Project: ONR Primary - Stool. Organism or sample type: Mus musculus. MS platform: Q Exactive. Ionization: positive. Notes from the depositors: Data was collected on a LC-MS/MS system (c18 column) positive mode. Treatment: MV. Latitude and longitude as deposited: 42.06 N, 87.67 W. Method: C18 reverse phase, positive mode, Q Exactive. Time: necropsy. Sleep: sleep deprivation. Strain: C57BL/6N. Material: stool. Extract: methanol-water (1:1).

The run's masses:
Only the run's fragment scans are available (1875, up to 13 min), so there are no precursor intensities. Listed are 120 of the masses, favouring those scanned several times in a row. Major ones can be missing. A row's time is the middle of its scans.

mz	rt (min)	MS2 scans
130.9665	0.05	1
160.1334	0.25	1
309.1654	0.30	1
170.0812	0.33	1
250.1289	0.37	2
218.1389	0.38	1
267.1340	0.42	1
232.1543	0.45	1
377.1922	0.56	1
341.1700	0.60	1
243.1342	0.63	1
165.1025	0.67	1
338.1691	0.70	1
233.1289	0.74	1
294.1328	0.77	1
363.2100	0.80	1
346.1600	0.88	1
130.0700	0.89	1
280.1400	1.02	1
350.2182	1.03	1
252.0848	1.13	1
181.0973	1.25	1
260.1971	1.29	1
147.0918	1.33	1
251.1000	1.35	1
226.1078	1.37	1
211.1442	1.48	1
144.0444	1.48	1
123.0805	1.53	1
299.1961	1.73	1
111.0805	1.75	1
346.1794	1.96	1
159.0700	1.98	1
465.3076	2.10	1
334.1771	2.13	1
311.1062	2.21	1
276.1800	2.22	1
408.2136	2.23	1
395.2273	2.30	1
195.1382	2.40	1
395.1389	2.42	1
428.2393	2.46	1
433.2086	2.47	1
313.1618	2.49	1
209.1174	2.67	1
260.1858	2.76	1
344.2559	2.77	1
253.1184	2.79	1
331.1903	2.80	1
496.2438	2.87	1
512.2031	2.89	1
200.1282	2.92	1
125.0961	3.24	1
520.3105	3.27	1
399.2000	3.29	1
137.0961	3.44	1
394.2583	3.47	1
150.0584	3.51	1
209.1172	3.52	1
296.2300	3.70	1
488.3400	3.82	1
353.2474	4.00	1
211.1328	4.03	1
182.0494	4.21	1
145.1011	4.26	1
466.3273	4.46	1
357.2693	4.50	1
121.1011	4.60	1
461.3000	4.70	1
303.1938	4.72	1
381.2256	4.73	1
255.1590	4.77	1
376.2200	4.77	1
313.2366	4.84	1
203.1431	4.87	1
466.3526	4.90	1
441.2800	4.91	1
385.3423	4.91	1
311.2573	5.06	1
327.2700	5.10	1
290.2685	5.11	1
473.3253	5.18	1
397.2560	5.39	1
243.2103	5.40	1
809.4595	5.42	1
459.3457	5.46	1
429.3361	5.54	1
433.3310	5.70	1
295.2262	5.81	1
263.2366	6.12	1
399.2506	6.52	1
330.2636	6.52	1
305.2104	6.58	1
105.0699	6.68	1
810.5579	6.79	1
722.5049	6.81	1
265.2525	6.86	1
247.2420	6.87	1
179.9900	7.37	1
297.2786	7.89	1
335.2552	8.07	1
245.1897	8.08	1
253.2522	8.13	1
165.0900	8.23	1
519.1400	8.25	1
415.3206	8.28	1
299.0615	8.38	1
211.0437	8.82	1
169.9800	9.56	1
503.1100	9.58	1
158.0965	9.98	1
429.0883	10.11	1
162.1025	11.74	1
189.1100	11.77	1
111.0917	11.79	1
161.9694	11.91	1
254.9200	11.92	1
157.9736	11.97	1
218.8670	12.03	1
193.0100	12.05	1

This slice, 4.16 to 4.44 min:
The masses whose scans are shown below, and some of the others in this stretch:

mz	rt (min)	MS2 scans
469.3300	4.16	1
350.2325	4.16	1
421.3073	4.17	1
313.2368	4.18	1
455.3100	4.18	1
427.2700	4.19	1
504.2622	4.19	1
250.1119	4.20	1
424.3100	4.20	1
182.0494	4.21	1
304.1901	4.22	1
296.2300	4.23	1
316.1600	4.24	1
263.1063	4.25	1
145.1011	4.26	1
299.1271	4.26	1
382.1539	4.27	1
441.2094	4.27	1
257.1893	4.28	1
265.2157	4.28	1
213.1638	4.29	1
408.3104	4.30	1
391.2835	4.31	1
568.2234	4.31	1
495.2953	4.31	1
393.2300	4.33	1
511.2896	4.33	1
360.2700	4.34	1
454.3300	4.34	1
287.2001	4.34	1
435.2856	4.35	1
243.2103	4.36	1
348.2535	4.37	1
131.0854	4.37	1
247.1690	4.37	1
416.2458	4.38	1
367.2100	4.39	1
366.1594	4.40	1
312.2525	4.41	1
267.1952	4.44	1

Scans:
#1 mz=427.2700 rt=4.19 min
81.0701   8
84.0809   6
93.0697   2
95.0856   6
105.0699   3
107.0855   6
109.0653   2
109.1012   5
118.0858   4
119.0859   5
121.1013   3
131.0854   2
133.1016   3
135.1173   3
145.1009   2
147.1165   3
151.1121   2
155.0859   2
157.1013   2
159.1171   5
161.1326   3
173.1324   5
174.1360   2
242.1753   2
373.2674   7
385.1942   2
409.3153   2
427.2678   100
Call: By mass alone: 173.1324 C13H17+, 161.1326 C12H17+, 159.1171 C12H15+, 157.1013 C12H13+, 155.0859 C12H11+, 151.1121 C10H15O+, 147.1165 C11H15+, 145.1009 C11H13+, 135.1173 C10H15+, 133.1016 C10H13+, 131.0854 C10H11+, 121.1013 C9H13+, 119.0859 C9H11+, 118.0858 C5H12NO2+, 109.1012 C8H13+, 109.0653 C7H9O+, 107.0855 C8H11+, 105.0699 C8H9+, 95.0856 C7H11+, 93.0697 C7H9+, 84.0809 C5H10N+, 81.0701 C6H9+. No confident formula. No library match.

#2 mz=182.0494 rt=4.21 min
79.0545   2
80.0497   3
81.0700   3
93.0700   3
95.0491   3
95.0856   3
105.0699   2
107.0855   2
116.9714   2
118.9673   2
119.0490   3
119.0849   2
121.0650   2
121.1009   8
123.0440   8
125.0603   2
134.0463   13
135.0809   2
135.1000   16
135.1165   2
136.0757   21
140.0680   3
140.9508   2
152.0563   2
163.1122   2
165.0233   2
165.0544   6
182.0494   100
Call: Tentative composition C6H8N5S+.

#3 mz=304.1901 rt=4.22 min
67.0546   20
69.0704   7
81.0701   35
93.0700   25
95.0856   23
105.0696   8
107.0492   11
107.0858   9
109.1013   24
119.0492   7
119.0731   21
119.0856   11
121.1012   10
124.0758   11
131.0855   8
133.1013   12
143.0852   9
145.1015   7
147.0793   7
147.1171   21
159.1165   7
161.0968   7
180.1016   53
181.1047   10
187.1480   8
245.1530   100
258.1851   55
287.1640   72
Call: Tentative composition C18H26NO3+. Possibly formed in the source. Confidence 0.83.
Fragment ions:
- m/z 287.1640 C18H23O3+ (NH3 lost)
- m/z 258.1851 C17H24NO+ (CH2O2 lost)
- m/z 245.1530 C16H21O2+ (C2H5NO lost)
- m/z 187.1480 C14H19+
- m/z 180.1016 C10H14NO2+
- m/z 161.0968 C11H13O+
- m/z 159.1165 C12H15+
- m/z 147.1171 C11H15+
- m/z 145.1015 C11H13+
- m/z 143.0852 C11H11+
- m/z 133.1013 C10H13+
- m/z 131.0855 C10H11+
- m/z 124.0758 C7H10NO+
- m/z 121.1012 C9H13+
- m/z 119.0856 C9H11+
- m/z 119.0731 C8H9N+•
- m/z 119.0492 C8H7O+
- m/z 109.1013 C8H13+
- m/z 107.0858 C8H11+
- m/z 107.0492 C7H7O+
- m/z 105.0696 C8H9+
- m/z 95.0856 C7H11+
- m/z 93.0700 C7H9+
- m/z 81.0701 C6H9+
- m/z 69.0704 C5H9+
- m/z 67.0546 C5H7+

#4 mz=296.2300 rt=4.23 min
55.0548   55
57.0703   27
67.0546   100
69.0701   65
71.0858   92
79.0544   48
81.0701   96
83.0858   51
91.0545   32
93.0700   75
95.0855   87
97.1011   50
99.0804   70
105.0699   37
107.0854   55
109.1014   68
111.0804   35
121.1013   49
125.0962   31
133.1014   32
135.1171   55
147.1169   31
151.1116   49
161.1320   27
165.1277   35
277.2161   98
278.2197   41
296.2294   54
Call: Tentatively the lipid FA 18:3;O (C18H30O3, [M+H]+). The selected precursor is its M+1 isotope peak. Confidence 0.51.

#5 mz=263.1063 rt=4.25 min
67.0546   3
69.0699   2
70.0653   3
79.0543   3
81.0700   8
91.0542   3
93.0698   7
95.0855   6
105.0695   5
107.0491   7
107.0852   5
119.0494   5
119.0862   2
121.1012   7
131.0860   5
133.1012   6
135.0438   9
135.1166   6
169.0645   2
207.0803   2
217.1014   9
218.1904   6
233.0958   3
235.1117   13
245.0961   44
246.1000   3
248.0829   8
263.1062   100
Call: The ion is C18H15O2+. Confidence 0.99.
Fragment ions:
- m/z 263.1062 C18H15O2+ (precursor)
- m/z 248.0829 C17H12O2+•
- m/z 245.0961 C18H13O+ (H2O lost)
- m/z 235.1117 C17H15O+ (CO lost)
- m/z 233.0958 C17H13O+ (CH2O lost)
- m/z 217.1014 C17H13+ (CH2O2 lost)
- m/z 207.0803 C15H11O+ (C3H4O lost)
- m/z 169.0645 C12H9O+ (C6H6O lost)
- m/z 135.0438 C8H7O2+
- m/z 131.0860 C10H11+
- m/z 119.0494 C8H7O+
- m/z 107.0491 C7H7O+
- m/z 105.0695 C8H9+
- m/z 93.0698 C7H9+
- m/z 91.0542 C7H7+
- m/z 81.0700 C6H9+
- m/z 79.0543 C6H7+
- m/z 67.0546 C5H7+

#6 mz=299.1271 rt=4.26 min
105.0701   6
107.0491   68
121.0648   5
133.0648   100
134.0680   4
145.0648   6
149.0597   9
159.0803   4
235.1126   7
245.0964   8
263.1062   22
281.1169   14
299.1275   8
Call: Level 2: Enterolactone | C18H18O4 | [M+H]+ | O=C1OCC(Cc2cccc(O)c2)C1Cc1cccc(O)c1. Compound class: Furanoid lignans.
Fragment ions:
- m/z 299.1275 C18H19O4+ (precursor)
- m/z 281.1169 C18H17O3+ (H2O lost)
- m/z 263.1062 C18H15O2+ (2 H2O lost)
- m/z 245.0964 C18H13O+ (3 H2O lost)
- m/z 235.1126 C17H15O+ (CH2O2 + H2O lost)
- m/z 159.0803 C11H11O+
- m/z 149.0597 C9H9O2+
- m/z 145.0648 C10H9O+
- m/z 133.0648 C9H9O+
- m/z 121.0648 C8H9O+
- m/z 107.0491 C7H7O+
- m/z 105.0701 C8H9+

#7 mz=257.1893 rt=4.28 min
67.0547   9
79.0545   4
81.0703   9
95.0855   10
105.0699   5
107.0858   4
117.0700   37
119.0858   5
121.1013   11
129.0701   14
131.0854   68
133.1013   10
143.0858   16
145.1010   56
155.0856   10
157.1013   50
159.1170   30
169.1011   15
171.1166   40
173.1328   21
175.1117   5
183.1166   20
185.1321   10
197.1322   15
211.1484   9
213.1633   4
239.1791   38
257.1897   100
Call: The ion is C18H25O+. Confidence 1.00.
Fragment ions:
- m/z 257.1897 C18H25O+ (precursor)
- m/z 239.1791 C18H23+ (H2O lost)
- m/z 213.1633 C16H21+ (C2H4O lost)
- m/z 211.1484 C16H19+ (C2H6O lost)
- m/z 197.1322 C15H17+ (C3H8O lost)
- m/z 185.1321 C14H17+ (C4H8O lost)
- m/z 183.1166 C14H15+ (C4H10O lost)
- m/z 175.1117 C12H15O+ (C6H10 lost)
- m/z 173.1328 C13H17+ (C5H8O lost)
- m/z 171.1166 C13H15+ (C5H10O lost)
- m/z 169.1011 C13H13+ (C5H12O lost)
- m/z 159.1170 C12H15+ (C6H10O lost)
- m/z 157.1013 C12H13+
- m/z 155.0856 C12H11+
- m/z 145.1010 C11H13+
- m/z 143.0858 C11H11+
- m/z 133.1013 C10H13+
- m/z 131.0854 C10H11+
- m/z 129.0701 C10H9+
- m/z 121.1013 C9H13+
- m/z 119.0858 C9H11+
- m/z 117.0700 C9H9+
- m/z 107.0858 C8H11+
- m/z 105.0699 C8H9+
- m/z 95.0855 C7H11+
- m/z 81.0703 C6H9+
- m/z 79.0545 C6H7+
- m/z 67.0547 C5H7+

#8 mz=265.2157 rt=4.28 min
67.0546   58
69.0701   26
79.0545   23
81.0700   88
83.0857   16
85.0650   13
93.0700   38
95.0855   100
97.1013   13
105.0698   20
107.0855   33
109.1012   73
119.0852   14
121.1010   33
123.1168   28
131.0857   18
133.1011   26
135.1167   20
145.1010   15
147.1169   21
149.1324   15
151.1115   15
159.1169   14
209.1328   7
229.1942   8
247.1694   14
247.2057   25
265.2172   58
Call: The ion is C17H29O2+. Confidence 1.00. Class: Fatty Acyls.
Fragment ions:
- m/z 265.2172 C17H29O2+ (precursor)
- m/z 247.2057 C17H27O+ (H2O lost)
- m/z 229.1942 C17H25+ (2 H2O lost)
- m/z 151.1115 C10H15O+
- m/z 149.1324 C11H17+
- m/z 147.1169 C11H15+
- m/z 145.1010 C11H13+
- m/z 135.1167 C10H15+
- m/z 133.1011 C10H13+
- m/z 131.0857 C10H11+
- m/z 123.1168 C9H15+
- m/z 121.1010 C9H13+
- m/z 119.0852 C9H11+
- m/z 109.1012 C8H13+
- m/z 107.0855 C8H11+
- m/z 105.0698 C8H9+
- m/z 97.1013 C7H13+
- m/z 95.0855 C7H11+
- m/z 93.0700 C7H9+
- m/z 85.0650 C5H9O+
- m/z 83.0857 C6H11+
- m/z 81.0700 C6H9+
- m/z 79.0545 C6H7+
- m/z 69.0701 C5H9+
- m/z 67.0546 C5H7+

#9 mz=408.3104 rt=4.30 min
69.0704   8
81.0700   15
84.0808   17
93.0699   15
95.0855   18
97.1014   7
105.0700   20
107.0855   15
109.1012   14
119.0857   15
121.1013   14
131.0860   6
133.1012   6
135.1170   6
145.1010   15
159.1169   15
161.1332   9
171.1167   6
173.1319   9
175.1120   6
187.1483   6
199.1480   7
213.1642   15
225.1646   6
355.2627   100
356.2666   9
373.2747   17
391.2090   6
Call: The ion is C24H42NO4+. Confidence 1.00. Class: Steroids and steroid derivatives.
Fragment ions:
- m/z 373.2747 C24H37O3+ (H2O + NH3 lost)
- m/z 355.2627 C24H35O2+ (2 H2O + NH3 lost)
- m/z 213.1642 C16H21+
- m/z 199.1480 C15H19+
- m/z 187.1483 C14H19+
- m/z 175.1120 C12H15O+
- m/z 173.1319 C13H17+
- m/z 171.1167 C13H15+
- m/z 161.1332 C12H17+
- m/z 159.1169 C12H15+
- m/z 145.1010 C11H13+
- m/z 135.1170 C10H15+
- m/z 133.1012 C10H13+
- m/z 131.0860 C10H11+
- m/z 121.1013 C9H13+
- m/z 119.0857 C9H11+
- m/z 109.1012 C8H13+
- m/z 107.0855 C8H11+
- m/z 105.0700 C8H9+
- m/z 97.1014 C7H13+
- m/z 95.0855 C7H11+
- m/z 93.0699 C7H9+
- m/z 81.0700 C6H9+
- m/z 69.0704 C5H9+

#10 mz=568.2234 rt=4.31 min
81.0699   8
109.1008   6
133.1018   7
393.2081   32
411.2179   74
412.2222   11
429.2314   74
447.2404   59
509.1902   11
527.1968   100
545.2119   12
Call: By mass alone: 133.1018 C10H13+, 109.1008 C8H13+, 81.0699 C6H9+. No confident formula. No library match.

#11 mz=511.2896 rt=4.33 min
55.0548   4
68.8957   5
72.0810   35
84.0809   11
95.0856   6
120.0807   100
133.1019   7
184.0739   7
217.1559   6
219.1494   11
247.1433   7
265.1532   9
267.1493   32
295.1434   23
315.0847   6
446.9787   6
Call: C28H39N4O5+; most likely C28H38N4O5 as [M+H]+. No structure assigned. Confidence 0.97.
Fragment ions:
- m/z 295.1434 C18H19N2O2+
- m/z 267.1493 C17H19N2O+
- m/z 247.1433 C14H19N2O2+
- m/z 219.1494 C13H19N2O+
- m/z 133.1019 C10H13+
- m/z 120.0807 C8H10N+
- m/z 95.0856 C7H11+
- m/z 84.0809 C5H10N+
- m/z 72.0810 C4H10N+
- m/z 55.0548 C4H7+
Ranked candidates for C28H38N4O5 [M+H]+:
- 0.20 CC(C)C(NC(=O)C(NC(=O)C(Cc1ccccc1)NC(=O)C(N)Cc1ccccc1)C(C)C)C(=O)O (in silico)
- 0.04 Bilaid A, CC(C)C(NC(=O)C(N)Cc1ccccc1)C(=O)NC(C(=O)NC(Cc1ccccc1)C(=O)O)C(C)C
- 0.76 other

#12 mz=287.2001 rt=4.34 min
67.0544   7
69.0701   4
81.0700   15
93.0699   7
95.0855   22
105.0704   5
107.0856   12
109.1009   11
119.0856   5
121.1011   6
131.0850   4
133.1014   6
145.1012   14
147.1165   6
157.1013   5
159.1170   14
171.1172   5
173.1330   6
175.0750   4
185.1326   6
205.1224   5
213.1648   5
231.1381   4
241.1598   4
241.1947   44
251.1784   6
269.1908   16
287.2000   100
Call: The ion is C19H27O2+. Confidence 1.00.
Fragment ions:
- m/z 287.2000 C19H27O2+ (precursor)
- m/z 269.1908 C19H25O+ (H2O lost)
- m/z 251.1784 C19H23+ (2 H2O lost)
- m/z 241.1947 C18H25+ (CH2O2 lost)
- m/z 241.1598 C17H21O+ (C2H6O lost)
- m/z 231.1381 C15H19O2+ (C4H8 lost)
- m/z 213.1648 C16H21+ (C3H6O2 lost)
- m/z 205.1224 C13H17O2+ (C6H10 lost)
- m/z 185.1326 C14H17+
- m/z 175.0750 C11H11O2+
- m/z 173.1330 C13H17+
- m/z 171.1172 C13H15+
- m/z 159.1170 C12H15+
- m/z 157.1013 C12H13+
- m/z 147.1165 C11H15+
- m/z 145.1012 C11H13+
- m/z 133.1014 C10H13+
- m/z 131.0850 C10H11+
- m/z 121.1011 C9H13+
- m/z 119.0856 C9H11+
- m/z 109.1009 C8H13+
- m/z 107.0856 C8H11+
- m/z 105.0704 C8H9+
- m/z 95.0855 C7H11+
- m/z 93.0699 C7H9+
- m/z 81.0700 C6H9+
- m/z 69.0701 C5H9+
- m/z 67.0544 C5H7+

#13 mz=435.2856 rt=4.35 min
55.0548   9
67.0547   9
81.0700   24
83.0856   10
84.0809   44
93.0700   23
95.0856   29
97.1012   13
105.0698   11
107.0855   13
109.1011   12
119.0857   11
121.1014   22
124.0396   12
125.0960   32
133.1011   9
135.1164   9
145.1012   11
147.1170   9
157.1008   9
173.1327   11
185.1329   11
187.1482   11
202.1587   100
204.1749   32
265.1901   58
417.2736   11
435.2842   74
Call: Level 4: C24H38N2O5 | [M+H]+.
Fragment ions:
- m/z 435.2842 C24H39N2O5+ (precursor)
- m/z 417.2736 C24H37N2O4+ (H2O lost)
- m/z 265.1901 C15H25N2O2+
- m/z 204.1749 C14H22N+
- m/z 202.1587 C14H20N+
- m/z 187.1482 C14H19+
- m/z 185.1329 C14H17+
- m/z 173.1327 C13H17+
- m/z 157.1008 C12H13+
- m/z 147.1170 C11H15+
- m/z 145.1012 C11H13+
- m/z 135.1164 C10H15+
- m/z 133.1011 C10H13+
- m/z 125.0960 C8H13O+
- m/z 124.0396 C6H6NO2+
- m/z 121.1014 C9H13+
- m/z 119.0857 C9H11+
- m/z 109.1011 C8H13+
- m/z 107.0855 C8H11+
- m/z 105.0698 C8H9+
- m/z 97.1012 C7H13+
- m/z 95.0856 C7H11+
- m/z 93.0700 C7H9+
- m/z 84.0809 C5H10N+
- m/z 83.0856 C6H11+
- m/z 81.0700 C6H9+
- m/z 67.0547 C5H7+
- m/z 55.0548 C4H7+

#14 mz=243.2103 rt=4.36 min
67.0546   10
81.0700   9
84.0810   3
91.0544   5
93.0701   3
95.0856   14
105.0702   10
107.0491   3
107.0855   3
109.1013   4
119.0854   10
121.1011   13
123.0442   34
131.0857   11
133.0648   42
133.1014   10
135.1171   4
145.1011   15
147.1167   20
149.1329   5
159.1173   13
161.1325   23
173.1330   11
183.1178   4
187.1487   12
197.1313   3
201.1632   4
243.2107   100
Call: The ion is C18H27+. Confidence 1.00.
Fragment ions:
- m/z 243.2107 C18H27+ (precursor)
- m/z 201.1632 C15H21+ (C3H6 lost)
- m/z 187.1487 C14H19+ (C4H8 lost)
- m/z 173.1330 C13H17+ (C5H10 lost)
- m/z 161.1325 C12H17+ (C6H10 lost)
- m/z 159.1173 C12H15+ (C6H12 lost)
- m/z 149.1329 C11H17+ (C7H10 lost)
- m/z 147.1167 C11H15+ (C7H12 lost)
- m/z 145.1011 C11H13+ (C7H14 lost)
- m/z 135.1171 C10H15+
- m/z 133.1014 C10H13+
- m/z 131.0857 C10H11+
- m/z 121.1011 C9H13+
- m/z 119.0854 C9H11+
- m/z 109.1013 C8H13+
- m/z 107.0855 C8H11+
- m/z 105.0702 C8H9+
- m/z 95.0856 C7H11+
- m/z 93.0701 C7H9+
- m/z 91.0544 C7H7+
- m/z 81.0700 C6H9+
- m/z 67.0546 C5H7+

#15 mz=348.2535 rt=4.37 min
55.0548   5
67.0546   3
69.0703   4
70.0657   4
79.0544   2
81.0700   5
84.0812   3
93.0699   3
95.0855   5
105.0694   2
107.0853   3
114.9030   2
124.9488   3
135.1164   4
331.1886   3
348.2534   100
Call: The ion is C21H34NO3+. Confidence 0.99.
Fragment ions:
- m/z 348.2534 C21H34NO3+ (precursor)
- m/z 135.1164 C10H15+
- m/z 107.0853 C8H11+
- m/z 105.0694 C8H9+
- m/z 95.0855 C7H11+
- m/z 93.0699 C7H9+
- m/z 84.0812 C5H10N+
- m/z 81.0700 C6H9+
- m/z 79.0544 C6H7+
- m/z 70.0657 C4H8N+
- m/z 69.0703 C5H9+
- m/z 67.0546 C5H7+
- m/z 55.0548 C4H7+
Ranked candidates for C21H30O3 [M+NH4]+:
- 0.25 Bezisterim, C#CC1(O)CCC2C3C(O)C=C4CC(O)CCC4(C)C3CCC21C
- 0.04 Totarol-19-Carboxylic Acid, Methyl Ester, COC(=O)C1(C)CCCC2(C)c3ccc(O)c(C(C)C)c3CCC12
- 0.71 other

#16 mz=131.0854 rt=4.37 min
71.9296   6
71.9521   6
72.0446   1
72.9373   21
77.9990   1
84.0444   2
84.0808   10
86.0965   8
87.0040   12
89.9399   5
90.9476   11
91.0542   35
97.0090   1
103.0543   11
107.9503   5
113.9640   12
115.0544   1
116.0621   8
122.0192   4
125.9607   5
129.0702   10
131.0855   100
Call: Neutral losses: C2H4 to 103.0543. By mass alone: 129.0702 C10H9+, 103.0543 C8H7+, 91.0542 C7H7+. No confident formula. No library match.

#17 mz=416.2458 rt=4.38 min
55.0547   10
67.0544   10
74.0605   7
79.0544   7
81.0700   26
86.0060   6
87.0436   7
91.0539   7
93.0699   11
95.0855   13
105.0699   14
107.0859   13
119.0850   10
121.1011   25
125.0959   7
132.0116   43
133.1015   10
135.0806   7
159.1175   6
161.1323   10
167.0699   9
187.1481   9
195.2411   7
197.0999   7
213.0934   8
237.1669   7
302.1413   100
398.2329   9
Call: Tentative composition C21H38NO5S+. A better scan would help confirm this. Confidence 0.87.
Fragment ions:
- m/z 302.1413 C14H24NO4S+
- m/z 237.1669 C15H25S+
- m/z 197.0999 C11H17OS+
- m/z 187.1481 C14H19+
- m/z 167.0699 C9H11O3+
- m/z 161.1323 C12H17+
- m/z 159.1175 C12H15+
- m/z 135.0806 C9H11O+
- m/z 133.1015 C10H13+
- m/z 132.0116 C4H6NO2S+
- m/z 125.0959 C8H13O+
- m/z 121.1011 C9H13+
- m/z 119.0850 C9H11+
- m/z 107.0859 C8H11+
- m/z 105.0699 C8H9+
- m/z 95.0855 C7H11+
- m/z 93.0699 C7H9+
- m/z 91.0539 C7H7+
- m/z 87.0436 C4H7O2+
- m/z 86.0060 C3H4NS+
- m/z 81.0700 C6H9+
- m/z 79.0544 C6H7+
- m/z 74.0605 C3H8NO+
- m/z 67.0544 C5H7+
- m/z 55.0547 C4H7+

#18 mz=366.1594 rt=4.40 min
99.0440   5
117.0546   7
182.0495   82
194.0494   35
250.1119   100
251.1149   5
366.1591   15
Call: C16H24N5O3S+; most likely C16H23N5O3S as [M+H]+. No structure assigned. Confidence 0.95. Class: Purine nucleosides.
Fragment ions:
- m/z 366.1591 C16H24N5O3S+ (precursor)
- m/z 250.1119 C11H16N5S+
- m/z 194.0494 C7H8N5S+
- m/z 182.0495 C6H8N5S+
- m/z 117.0546 C5H9O3+
- m/z 99.0440 C5H7O2+
Ranked candidates for C16H23N5O3S [M+H]+:
- 0.19 CSc1nc(NCC=C(C)C)c2ncn(C3CC(O)C(CO)O3)c2n1 (in silico)
- 0.81 other

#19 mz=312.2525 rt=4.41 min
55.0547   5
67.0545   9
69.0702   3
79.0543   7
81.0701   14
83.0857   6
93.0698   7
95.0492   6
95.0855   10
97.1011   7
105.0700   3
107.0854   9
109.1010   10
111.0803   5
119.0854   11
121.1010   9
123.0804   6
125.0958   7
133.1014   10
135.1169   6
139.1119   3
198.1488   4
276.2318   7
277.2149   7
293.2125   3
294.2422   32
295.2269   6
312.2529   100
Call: The ion is C18H34NO3+. Confidence 0.97.
Fragment ions:
- m/z 312.2529 C18H34NO3+ (precursor)
- m/z 295.2269 C18H31O3+ (NH3 lost)
- m/z 294.2422 C18H32NO2+ (H2O lost)
- m/z 276.2318 C18H30NO+ (2 H2O lost)
- m/z 198.1488 C11H20NO2+
- m/z 139.1119 C9H15O+
- m/z 135.1169 C10H15+
- m/z 133.1014 C10H13+
- m/z 125.0958 C8H13O+
- m/z 123.0804 C8H11O+
- m/z 121.1010 C9H13+
- m/z 119.0854 C9H11+
- m/z 111.0803 C7H11O+
- m/z 109.1010 C8H13+
- m/z 107.0854 C8H11+
- m/z 105.0700 C8H9+
- m/z 97.1011 C7H13+
- m/z 95.0855 C7H11+
- m/z 95.0492 C6H7O+
- m/z 93.0698 C7H9+
- m/z 83.0857 C6H11+
- m/z 81.0701 C6H9+
- m/z 79.0543 C6H7+
- m/z 69.0702 C5H9+
- m/z 67.0545 C5H7+
- m/z 55.0547 C4H7+

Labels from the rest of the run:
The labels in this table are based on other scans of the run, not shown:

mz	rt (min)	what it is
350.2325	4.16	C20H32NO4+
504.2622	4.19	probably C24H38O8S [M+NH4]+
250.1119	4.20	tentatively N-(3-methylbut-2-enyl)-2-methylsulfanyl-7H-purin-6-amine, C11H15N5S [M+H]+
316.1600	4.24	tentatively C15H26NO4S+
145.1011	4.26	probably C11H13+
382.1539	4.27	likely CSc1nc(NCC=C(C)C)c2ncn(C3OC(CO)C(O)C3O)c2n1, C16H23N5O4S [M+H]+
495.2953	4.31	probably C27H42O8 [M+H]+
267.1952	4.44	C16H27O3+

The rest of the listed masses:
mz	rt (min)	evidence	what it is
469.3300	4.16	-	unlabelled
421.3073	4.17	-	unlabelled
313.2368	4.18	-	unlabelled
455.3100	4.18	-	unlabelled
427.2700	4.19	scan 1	unlabelled
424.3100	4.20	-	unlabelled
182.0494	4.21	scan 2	tentatively C6H8N5S+
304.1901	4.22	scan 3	tentatively C18H26NO3+
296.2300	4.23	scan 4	perhaps an isotope peak of C18H31O3+
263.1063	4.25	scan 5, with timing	probably [M+H-2H2O]+ of the molecule that gives 299.1271 (putatively Enterolactone)
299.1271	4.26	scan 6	putatively Enterolactone, C18H18O4 [M+H]+
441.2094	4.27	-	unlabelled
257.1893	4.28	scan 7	C18H25O+
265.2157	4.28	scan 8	C17H29O2+
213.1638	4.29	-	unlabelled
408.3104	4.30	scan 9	C24H42NO4+
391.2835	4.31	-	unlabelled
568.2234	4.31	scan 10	unlabelled
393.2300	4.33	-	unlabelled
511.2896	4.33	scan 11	probably C28H38N4O5 [M+H]+
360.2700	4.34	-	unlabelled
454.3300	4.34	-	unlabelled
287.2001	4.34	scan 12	C19H27O2+
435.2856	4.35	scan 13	probably C24H38N2O5 [M+H]+
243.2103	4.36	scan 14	C18H27+
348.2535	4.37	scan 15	C21H34NO3+
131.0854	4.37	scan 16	unlabelled
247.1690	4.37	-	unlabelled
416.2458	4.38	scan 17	tentatively C21H38NO5S+
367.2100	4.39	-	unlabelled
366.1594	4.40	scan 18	probably C16H23N5O3S [M+H]+
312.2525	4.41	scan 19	C18H34NO3+

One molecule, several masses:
- At 4.26 min, 2 masses probably come from one molecule, putatively Enterolactone (C18H18O4): 299.1271 [M+H]+ and 263.1063 [M+H-2H2O]+.